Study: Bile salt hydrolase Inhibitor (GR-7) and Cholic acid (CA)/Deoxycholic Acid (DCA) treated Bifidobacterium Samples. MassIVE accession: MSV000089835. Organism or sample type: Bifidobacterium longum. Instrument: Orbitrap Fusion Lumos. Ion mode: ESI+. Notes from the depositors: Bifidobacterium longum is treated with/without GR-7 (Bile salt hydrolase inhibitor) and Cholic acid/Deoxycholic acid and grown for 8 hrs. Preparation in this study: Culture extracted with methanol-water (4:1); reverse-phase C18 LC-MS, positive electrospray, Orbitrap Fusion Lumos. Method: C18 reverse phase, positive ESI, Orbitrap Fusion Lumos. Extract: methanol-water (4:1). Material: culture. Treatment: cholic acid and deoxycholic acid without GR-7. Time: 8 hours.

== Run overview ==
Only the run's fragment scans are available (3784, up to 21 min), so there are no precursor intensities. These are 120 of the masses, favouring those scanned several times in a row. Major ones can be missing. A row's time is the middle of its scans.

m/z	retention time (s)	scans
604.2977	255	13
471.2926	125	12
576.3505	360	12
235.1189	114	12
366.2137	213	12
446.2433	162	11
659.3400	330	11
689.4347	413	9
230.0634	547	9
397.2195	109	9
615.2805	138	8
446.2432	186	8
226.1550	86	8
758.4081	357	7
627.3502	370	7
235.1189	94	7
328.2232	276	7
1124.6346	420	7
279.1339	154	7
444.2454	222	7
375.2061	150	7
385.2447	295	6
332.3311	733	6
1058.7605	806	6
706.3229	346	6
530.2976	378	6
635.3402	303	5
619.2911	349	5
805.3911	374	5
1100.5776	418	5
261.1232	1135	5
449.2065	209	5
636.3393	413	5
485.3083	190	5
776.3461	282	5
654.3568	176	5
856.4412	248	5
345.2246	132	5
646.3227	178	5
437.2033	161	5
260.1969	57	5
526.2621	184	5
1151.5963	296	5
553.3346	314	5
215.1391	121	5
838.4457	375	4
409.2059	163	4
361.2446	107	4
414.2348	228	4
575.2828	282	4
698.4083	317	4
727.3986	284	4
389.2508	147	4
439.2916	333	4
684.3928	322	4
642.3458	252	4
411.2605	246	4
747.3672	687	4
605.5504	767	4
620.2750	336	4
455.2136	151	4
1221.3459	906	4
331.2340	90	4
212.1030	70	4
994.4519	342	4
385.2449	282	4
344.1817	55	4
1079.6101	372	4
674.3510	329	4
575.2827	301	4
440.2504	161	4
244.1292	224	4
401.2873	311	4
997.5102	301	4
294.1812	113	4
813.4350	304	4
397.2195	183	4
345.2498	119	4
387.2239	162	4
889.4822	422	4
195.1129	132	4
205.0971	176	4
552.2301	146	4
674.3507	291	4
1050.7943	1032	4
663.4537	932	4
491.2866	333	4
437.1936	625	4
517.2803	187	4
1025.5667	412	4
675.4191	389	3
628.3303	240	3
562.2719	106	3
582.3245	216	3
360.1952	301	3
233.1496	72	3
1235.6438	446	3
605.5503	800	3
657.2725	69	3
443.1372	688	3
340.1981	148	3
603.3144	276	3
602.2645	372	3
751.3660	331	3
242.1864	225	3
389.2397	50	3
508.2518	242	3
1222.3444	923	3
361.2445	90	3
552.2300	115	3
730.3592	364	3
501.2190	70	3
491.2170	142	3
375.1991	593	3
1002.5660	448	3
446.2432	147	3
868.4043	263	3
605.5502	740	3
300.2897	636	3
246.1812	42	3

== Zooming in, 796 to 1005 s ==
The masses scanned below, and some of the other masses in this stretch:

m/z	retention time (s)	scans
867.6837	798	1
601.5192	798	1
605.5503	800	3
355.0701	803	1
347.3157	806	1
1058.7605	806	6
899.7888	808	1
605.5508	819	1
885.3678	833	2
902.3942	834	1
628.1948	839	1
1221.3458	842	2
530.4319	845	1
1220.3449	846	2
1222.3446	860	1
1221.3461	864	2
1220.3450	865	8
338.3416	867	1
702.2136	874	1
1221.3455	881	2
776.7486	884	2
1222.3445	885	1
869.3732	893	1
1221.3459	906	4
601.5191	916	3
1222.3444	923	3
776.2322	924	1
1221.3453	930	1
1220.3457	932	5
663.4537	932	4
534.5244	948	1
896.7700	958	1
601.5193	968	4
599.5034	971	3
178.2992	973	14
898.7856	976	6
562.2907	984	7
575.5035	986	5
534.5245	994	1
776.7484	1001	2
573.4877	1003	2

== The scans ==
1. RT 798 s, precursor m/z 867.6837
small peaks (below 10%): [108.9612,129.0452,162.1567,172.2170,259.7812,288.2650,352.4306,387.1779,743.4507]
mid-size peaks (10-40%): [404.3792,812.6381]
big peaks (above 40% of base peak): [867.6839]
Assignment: The ion is C53H96KO6+. Another ion of the same compound would help confirm this.

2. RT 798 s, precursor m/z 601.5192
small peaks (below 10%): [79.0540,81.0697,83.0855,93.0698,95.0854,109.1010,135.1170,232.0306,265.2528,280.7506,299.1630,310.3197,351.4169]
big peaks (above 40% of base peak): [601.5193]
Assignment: Tentative composition C39H69O4+. Estimated probability 0.85.
Assigned peaks:
79.0540 C6H7+
81.0697 C6H9+
83.0855 C6H11+
93.0698 C7H9+
95.0854 C7H11+
109.1010 C8H13+
135.1170 C10H15+
265.2528 C18H33O+
601.5193 precursor

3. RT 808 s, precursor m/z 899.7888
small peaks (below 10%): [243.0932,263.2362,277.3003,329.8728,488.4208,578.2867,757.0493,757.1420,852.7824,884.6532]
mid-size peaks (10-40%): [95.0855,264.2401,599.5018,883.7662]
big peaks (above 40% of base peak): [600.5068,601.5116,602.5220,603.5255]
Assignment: The ion is C57H104NO6+. The selected precursor is its M+1 isotope peak.

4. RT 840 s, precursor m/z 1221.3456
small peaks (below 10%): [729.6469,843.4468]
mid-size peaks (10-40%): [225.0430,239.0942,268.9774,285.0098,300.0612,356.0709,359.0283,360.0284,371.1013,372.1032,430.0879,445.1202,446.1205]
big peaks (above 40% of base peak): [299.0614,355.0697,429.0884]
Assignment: Likely siloxane background ion. Estimated probability 0.95.

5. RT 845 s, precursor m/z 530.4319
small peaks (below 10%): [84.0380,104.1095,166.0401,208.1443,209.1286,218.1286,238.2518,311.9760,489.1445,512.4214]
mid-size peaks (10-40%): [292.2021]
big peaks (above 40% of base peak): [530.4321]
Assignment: Mass differences fit H2O to 512.4214. Ranked ion formulas (unconfirmed): C32H56N3O3+, score 0.87. Top candidate: [M+H]+ of C32H55N3O3. Under C32H56N3O3+: peaks explained: 512.4214 C32H54N3O2+, 292.2021 C16H26N3O2+, 238.2518 C16H32N+, 218.1286 C12H16N3O+, 209.1286 C11H17N2O2+, 208.1443 C11H18N3O+. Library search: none.

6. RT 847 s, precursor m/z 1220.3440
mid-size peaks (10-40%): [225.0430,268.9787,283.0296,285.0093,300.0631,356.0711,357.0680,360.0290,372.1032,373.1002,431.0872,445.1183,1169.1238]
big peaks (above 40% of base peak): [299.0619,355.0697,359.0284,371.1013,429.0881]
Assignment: Likely siloxane background ion. Estimated probability 0.95.

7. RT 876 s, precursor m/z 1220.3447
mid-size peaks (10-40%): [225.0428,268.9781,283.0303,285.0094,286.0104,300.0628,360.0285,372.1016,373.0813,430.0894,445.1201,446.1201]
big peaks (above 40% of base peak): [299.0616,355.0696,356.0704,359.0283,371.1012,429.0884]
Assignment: Likely siloxane background ion. Estimated probability 0.95.

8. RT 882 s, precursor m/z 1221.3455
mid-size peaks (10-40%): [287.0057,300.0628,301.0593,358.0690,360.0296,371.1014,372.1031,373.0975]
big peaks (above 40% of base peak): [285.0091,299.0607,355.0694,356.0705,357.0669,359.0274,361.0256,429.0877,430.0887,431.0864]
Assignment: Likely siloxane background ion. Estimated probability 0.95.

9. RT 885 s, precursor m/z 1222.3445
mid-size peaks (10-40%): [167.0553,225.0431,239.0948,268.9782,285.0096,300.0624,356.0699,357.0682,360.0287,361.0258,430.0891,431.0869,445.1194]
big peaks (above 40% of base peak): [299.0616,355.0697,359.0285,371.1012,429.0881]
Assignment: Likely siloxane background ion. Estimated probability 0.95.

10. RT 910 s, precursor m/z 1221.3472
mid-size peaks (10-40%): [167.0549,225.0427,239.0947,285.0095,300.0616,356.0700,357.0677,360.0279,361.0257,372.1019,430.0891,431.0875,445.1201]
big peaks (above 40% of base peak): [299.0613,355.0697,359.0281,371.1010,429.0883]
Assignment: Likely siloxane background ion. Estimated probability 0.95.

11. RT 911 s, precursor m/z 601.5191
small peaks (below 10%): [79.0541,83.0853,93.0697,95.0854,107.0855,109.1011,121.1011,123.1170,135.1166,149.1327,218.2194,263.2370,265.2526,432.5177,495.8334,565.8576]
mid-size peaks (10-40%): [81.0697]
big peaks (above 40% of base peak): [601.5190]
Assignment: Likely formula C39H70O5 ([M+H-H2O]+, ion C39H69O4+). Estimated probability 0.89.
Assigned peaks:
79.0541 C6H7+
81.0697 C6H9+
83.0853 C6H11+
93.0697 C7H9+
95.0854 C7H11+
107.0855 C8H11+
109.1011 C8H13+
121.1011 C9H13+
123.1170 C9H15+
135.1166 C10H15+
149.1327 C11H17+
263.2370 C18H31O+
265.2526 C18H33O+
601.5190 precursor

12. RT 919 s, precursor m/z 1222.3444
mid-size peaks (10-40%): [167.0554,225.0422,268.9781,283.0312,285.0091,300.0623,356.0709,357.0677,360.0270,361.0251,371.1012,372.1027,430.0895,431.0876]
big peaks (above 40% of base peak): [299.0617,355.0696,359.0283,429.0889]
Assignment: Likely siloxane background ion. Estimated probability 0.95.

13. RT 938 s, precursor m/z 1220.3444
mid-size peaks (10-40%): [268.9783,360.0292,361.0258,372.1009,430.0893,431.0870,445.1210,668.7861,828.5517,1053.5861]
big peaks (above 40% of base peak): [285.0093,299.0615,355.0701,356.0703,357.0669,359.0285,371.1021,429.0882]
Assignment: Likely siloxane background ion. A better scan would help confirm this. Estimated probability 0.93.

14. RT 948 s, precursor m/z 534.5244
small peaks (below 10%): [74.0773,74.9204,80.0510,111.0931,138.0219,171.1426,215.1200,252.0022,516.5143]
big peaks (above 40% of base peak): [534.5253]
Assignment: Tentative composition C35H68NO2+.

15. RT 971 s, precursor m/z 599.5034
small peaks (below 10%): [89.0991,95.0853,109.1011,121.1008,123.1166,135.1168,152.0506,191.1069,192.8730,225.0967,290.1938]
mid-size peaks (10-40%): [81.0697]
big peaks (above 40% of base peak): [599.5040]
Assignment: Tentative composition C39H67O4+. Estimated probability 0.76.
Assigned peaks:
81.0697 C6H9+
95.0853 C7H11+
109.1011 C8H13+
121.1008 C9H13+
123.1166 C9H15+
135.1168 C10H15+
191.1069 C12H15O2+
599.5040 precursor

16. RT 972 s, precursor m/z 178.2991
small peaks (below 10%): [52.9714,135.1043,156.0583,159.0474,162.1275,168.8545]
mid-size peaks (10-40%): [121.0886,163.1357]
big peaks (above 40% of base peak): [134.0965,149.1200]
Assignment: No formula scored well. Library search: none.

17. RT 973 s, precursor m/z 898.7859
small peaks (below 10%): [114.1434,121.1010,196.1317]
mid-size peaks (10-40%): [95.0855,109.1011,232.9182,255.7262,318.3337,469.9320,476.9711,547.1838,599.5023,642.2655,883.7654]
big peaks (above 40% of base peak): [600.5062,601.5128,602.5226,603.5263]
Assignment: The ion is C57H104NO6+.

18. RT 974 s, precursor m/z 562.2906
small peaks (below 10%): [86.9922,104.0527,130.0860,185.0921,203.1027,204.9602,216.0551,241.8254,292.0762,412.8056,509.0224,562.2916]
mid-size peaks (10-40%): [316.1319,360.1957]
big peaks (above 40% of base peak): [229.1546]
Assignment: Likely formula C24H43N5O8S ([M+H]+, ion C24H44N5O8S+). Estimated probability 0.87.
Assigned peaks:
104.0527 C4H10NS+
185.0921 C8H13N2O3+
203.1027 C8H15N2O4+
229.1546 C11H21N2O3+
316.1319 C13H22N3O4S+
562.2916 precursor

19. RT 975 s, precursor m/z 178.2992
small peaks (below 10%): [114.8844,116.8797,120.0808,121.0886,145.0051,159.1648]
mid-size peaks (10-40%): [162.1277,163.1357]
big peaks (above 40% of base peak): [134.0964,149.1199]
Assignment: No formula scored well. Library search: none.

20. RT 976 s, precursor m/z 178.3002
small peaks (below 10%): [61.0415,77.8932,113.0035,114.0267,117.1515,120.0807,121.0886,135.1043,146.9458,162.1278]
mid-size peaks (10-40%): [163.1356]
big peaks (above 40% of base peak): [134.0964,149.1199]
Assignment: No formula scored well. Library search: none.

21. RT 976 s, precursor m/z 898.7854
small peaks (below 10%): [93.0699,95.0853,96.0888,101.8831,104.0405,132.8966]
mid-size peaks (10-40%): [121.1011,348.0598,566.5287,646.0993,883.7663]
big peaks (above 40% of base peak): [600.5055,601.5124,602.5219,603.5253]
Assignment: The ion is C57H104NO6+.

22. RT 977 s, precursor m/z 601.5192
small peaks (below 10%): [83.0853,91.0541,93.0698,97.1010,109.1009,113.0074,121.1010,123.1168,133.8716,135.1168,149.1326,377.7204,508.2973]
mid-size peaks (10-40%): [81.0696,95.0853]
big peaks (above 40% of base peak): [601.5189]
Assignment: Likely formula C39H70O5 ([M+H-H2O]+, ion C39H69O4+). Estimated probability 0.89.
Assigned peaks:
81.0696 C6H9+
83.0853 C6H11+
91.0541 C7H7+
93.0698 C7H9+
95.0853 C7H11+
97.1010 C7H13+
109.1009 C8H13+
121.1010 C9H13+
123.1168 C9H15+
135.1168 C10H15+
149.1326 C11H17+
601.5189 precursor

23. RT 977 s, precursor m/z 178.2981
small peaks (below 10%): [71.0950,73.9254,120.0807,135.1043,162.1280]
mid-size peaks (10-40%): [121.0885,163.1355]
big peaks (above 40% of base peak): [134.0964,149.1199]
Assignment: No formula scored well. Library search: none.

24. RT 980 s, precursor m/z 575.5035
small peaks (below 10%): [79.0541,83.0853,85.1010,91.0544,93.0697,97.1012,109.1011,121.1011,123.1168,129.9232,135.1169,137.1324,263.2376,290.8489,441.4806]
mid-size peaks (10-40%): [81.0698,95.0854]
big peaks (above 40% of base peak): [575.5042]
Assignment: Tentative composition C37H67O4+. A better scan would help confirm this. Estimated probability 0.83.
Assigned peaks:
79.0541 C6H7+
81.0698 C6H9+
83.0853 C6H11+
85.1010 C6H13+
91.0544 C7H7+
93.0697 C7H9+
95.0854 C7H11+
97.1012 C7H13+
109.1011 C8H13+
121.1011 C9H13+
123.1168 C9H15+
135.1169 C10H15+
137.1324 C10H17+
263.2376 C18H31O+
575.5042 precursor

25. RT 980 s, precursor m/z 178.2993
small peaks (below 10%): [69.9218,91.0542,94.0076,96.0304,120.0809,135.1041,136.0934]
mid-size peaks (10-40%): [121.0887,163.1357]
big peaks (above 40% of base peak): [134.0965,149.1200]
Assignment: No formula scored well. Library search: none.

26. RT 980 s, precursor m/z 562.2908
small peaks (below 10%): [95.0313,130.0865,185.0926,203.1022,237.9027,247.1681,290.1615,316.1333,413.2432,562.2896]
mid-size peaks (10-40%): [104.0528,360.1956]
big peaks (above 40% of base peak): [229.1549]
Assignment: Likely formula C24H43N5O8S ([M+H]+, ion C24H44N5O8S+). Estimated probability 0.88.
Assigned peaks:
104.0528 C4H10NS+
185.0926 C8H13N2O3+
229.1549 C11H21N2O3+
360.1956 C16H30N3O4S+
562.2896 precursor

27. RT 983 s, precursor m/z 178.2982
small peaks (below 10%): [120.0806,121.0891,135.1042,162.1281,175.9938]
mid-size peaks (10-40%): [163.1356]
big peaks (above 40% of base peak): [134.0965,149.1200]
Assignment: No formula scored well. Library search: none.

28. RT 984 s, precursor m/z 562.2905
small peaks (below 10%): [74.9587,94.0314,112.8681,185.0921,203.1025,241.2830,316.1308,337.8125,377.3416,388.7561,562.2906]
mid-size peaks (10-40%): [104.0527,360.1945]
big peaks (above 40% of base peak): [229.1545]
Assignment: Likely formula C24H43N5O8S ([M+H]+, ion C24H44N5O8S+). Estimated probability 0.87.
Assigned peaks:
94.0314 C2H8NOS+
104.0527 C4H10NS+
185.0921 C8H13N2O3+
203.1025 C8H15N2O4+
229.1545 C11H21N2O3+
360.1945 C16H30N3O4S+
562.2906 precursor

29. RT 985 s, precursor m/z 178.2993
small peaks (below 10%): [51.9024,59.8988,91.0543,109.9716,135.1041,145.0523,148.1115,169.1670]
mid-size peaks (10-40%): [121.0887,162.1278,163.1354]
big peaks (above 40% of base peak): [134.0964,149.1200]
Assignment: No formula scored well. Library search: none.

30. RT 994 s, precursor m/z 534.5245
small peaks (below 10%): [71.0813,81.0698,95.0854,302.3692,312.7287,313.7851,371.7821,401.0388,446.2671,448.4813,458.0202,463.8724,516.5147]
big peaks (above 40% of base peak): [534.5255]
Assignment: Tentative composition C35H68NO2+.

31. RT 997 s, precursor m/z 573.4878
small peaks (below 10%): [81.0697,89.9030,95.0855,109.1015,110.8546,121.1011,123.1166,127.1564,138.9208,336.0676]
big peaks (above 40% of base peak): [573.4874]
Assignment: Tentative composition C37H65O4+. Estimated probability 0.54.
Assigned peaks:
81.0697 C6H9+
95.0855 C7H11+
109.1015 C8H13+
121.1011 C9H13+
123.1166 C9H15+
573.4874 precursor

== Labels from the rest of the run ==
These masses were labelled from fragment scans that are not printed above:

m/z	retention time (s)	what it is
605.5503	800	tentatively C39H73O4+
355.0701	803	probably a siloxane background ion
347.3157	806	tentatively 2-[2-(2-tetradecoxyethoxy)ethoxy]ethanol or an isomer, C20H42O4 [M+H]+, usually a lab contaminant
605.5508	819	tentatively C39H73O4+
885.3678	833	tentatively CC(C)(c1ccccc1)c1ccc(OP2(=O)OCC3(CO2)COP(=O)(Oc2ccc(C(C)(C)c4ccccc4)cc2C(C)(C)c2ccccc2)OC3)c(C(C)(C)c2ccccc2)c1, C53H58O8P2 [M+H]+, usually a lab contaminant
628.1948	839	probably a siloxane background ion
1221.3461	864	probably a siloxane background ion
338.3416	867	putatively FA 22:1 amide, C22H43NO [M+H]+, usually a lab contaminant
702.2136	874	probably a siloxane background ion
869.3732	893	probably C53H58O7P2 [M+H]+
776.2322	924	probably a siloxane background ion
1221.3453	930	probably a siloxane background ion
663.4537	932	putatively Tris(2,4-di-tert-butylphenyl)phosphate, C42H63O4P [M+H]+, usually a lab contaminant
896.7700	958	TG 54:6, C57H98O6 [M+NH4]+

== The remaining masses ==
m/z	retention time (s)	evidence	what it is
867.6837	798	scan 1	probably C53H96KO6+
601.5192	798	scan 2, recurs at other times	tentatively C39H69O4+ (perhaps background, or a peak's tail)
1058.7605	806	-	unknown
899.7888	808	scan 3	perhaps an isotope peak of C57H104NO6+
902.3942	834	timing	probably [M+NH4]+ of the molecule that gives 885.3678 (C53H58O8P2), usually a lab contaminant
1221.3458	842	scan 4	probably a siloxane background ion
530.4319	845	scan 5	unknown
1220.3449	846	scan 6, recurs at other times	probably a siloxane background ion (perhaps background, or a peak's tail)
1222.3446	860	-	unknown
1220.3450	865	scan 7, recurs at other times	probably a siloxane background ion (perhaps background, or a peak's tail)
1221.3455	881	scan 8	probably a siloxane background ion
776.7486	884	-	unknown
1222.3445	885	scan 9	probably a siloxane background ion
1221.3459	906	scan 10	probably a siloxane background ion
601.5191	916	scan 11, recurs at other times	probably C39H70O5 [M+H-H2O]+ (perhaps background, or a peak's tail)
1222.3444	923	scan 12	probably a siloxane background ion
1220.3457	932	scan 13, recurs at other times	probably a siloxane background ion (perhaps background, or a peak's tail)
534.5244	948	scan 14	tentatively C35H68NO2+
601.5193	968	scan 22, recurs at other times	probably C39H70O5 [M+H-H2O]+ (perhaps background, or a peak's tail)
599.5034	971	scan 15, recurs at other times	tentatively C39H67O4+ (perhaps background, or a peak's tail)
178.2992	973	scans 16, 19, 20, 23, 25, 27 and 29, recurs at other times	unknown (perhaps background, or a peak's tail)
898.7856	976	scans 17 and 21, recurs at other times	probably C57H104NO6+ (perhaps background, or a peak's tail)
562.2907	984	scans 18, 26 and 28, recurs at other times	probably C24H43N5O8S [M+H]+ (perhaps background, or a peak's tail)
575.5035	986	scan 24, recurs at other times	tentatively C37H67O4+ (perhaps background, or a peak's tail)
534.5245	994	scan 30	tentatively C35H68NO2+
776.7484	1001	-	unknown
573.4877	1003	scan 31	tentatively C37H65O4+

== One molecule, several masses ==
- At 833 s, 2 masses probably come from one molecule, tentatively CC(C)(c1ccccc1)c1ccc(OP2(=O)OCC3(CO2)COP(=O)(Oc2ccc(C(C)(C)c4ccccc4)cc2C(C)(C)c2ccccc2)OC3)c(C(C)(C)c2ccccc2)c1 (C53H58O8P2), usually a lab contaminant: 885.3678 [M+H]+ and 902.3942 [M+NH4]+.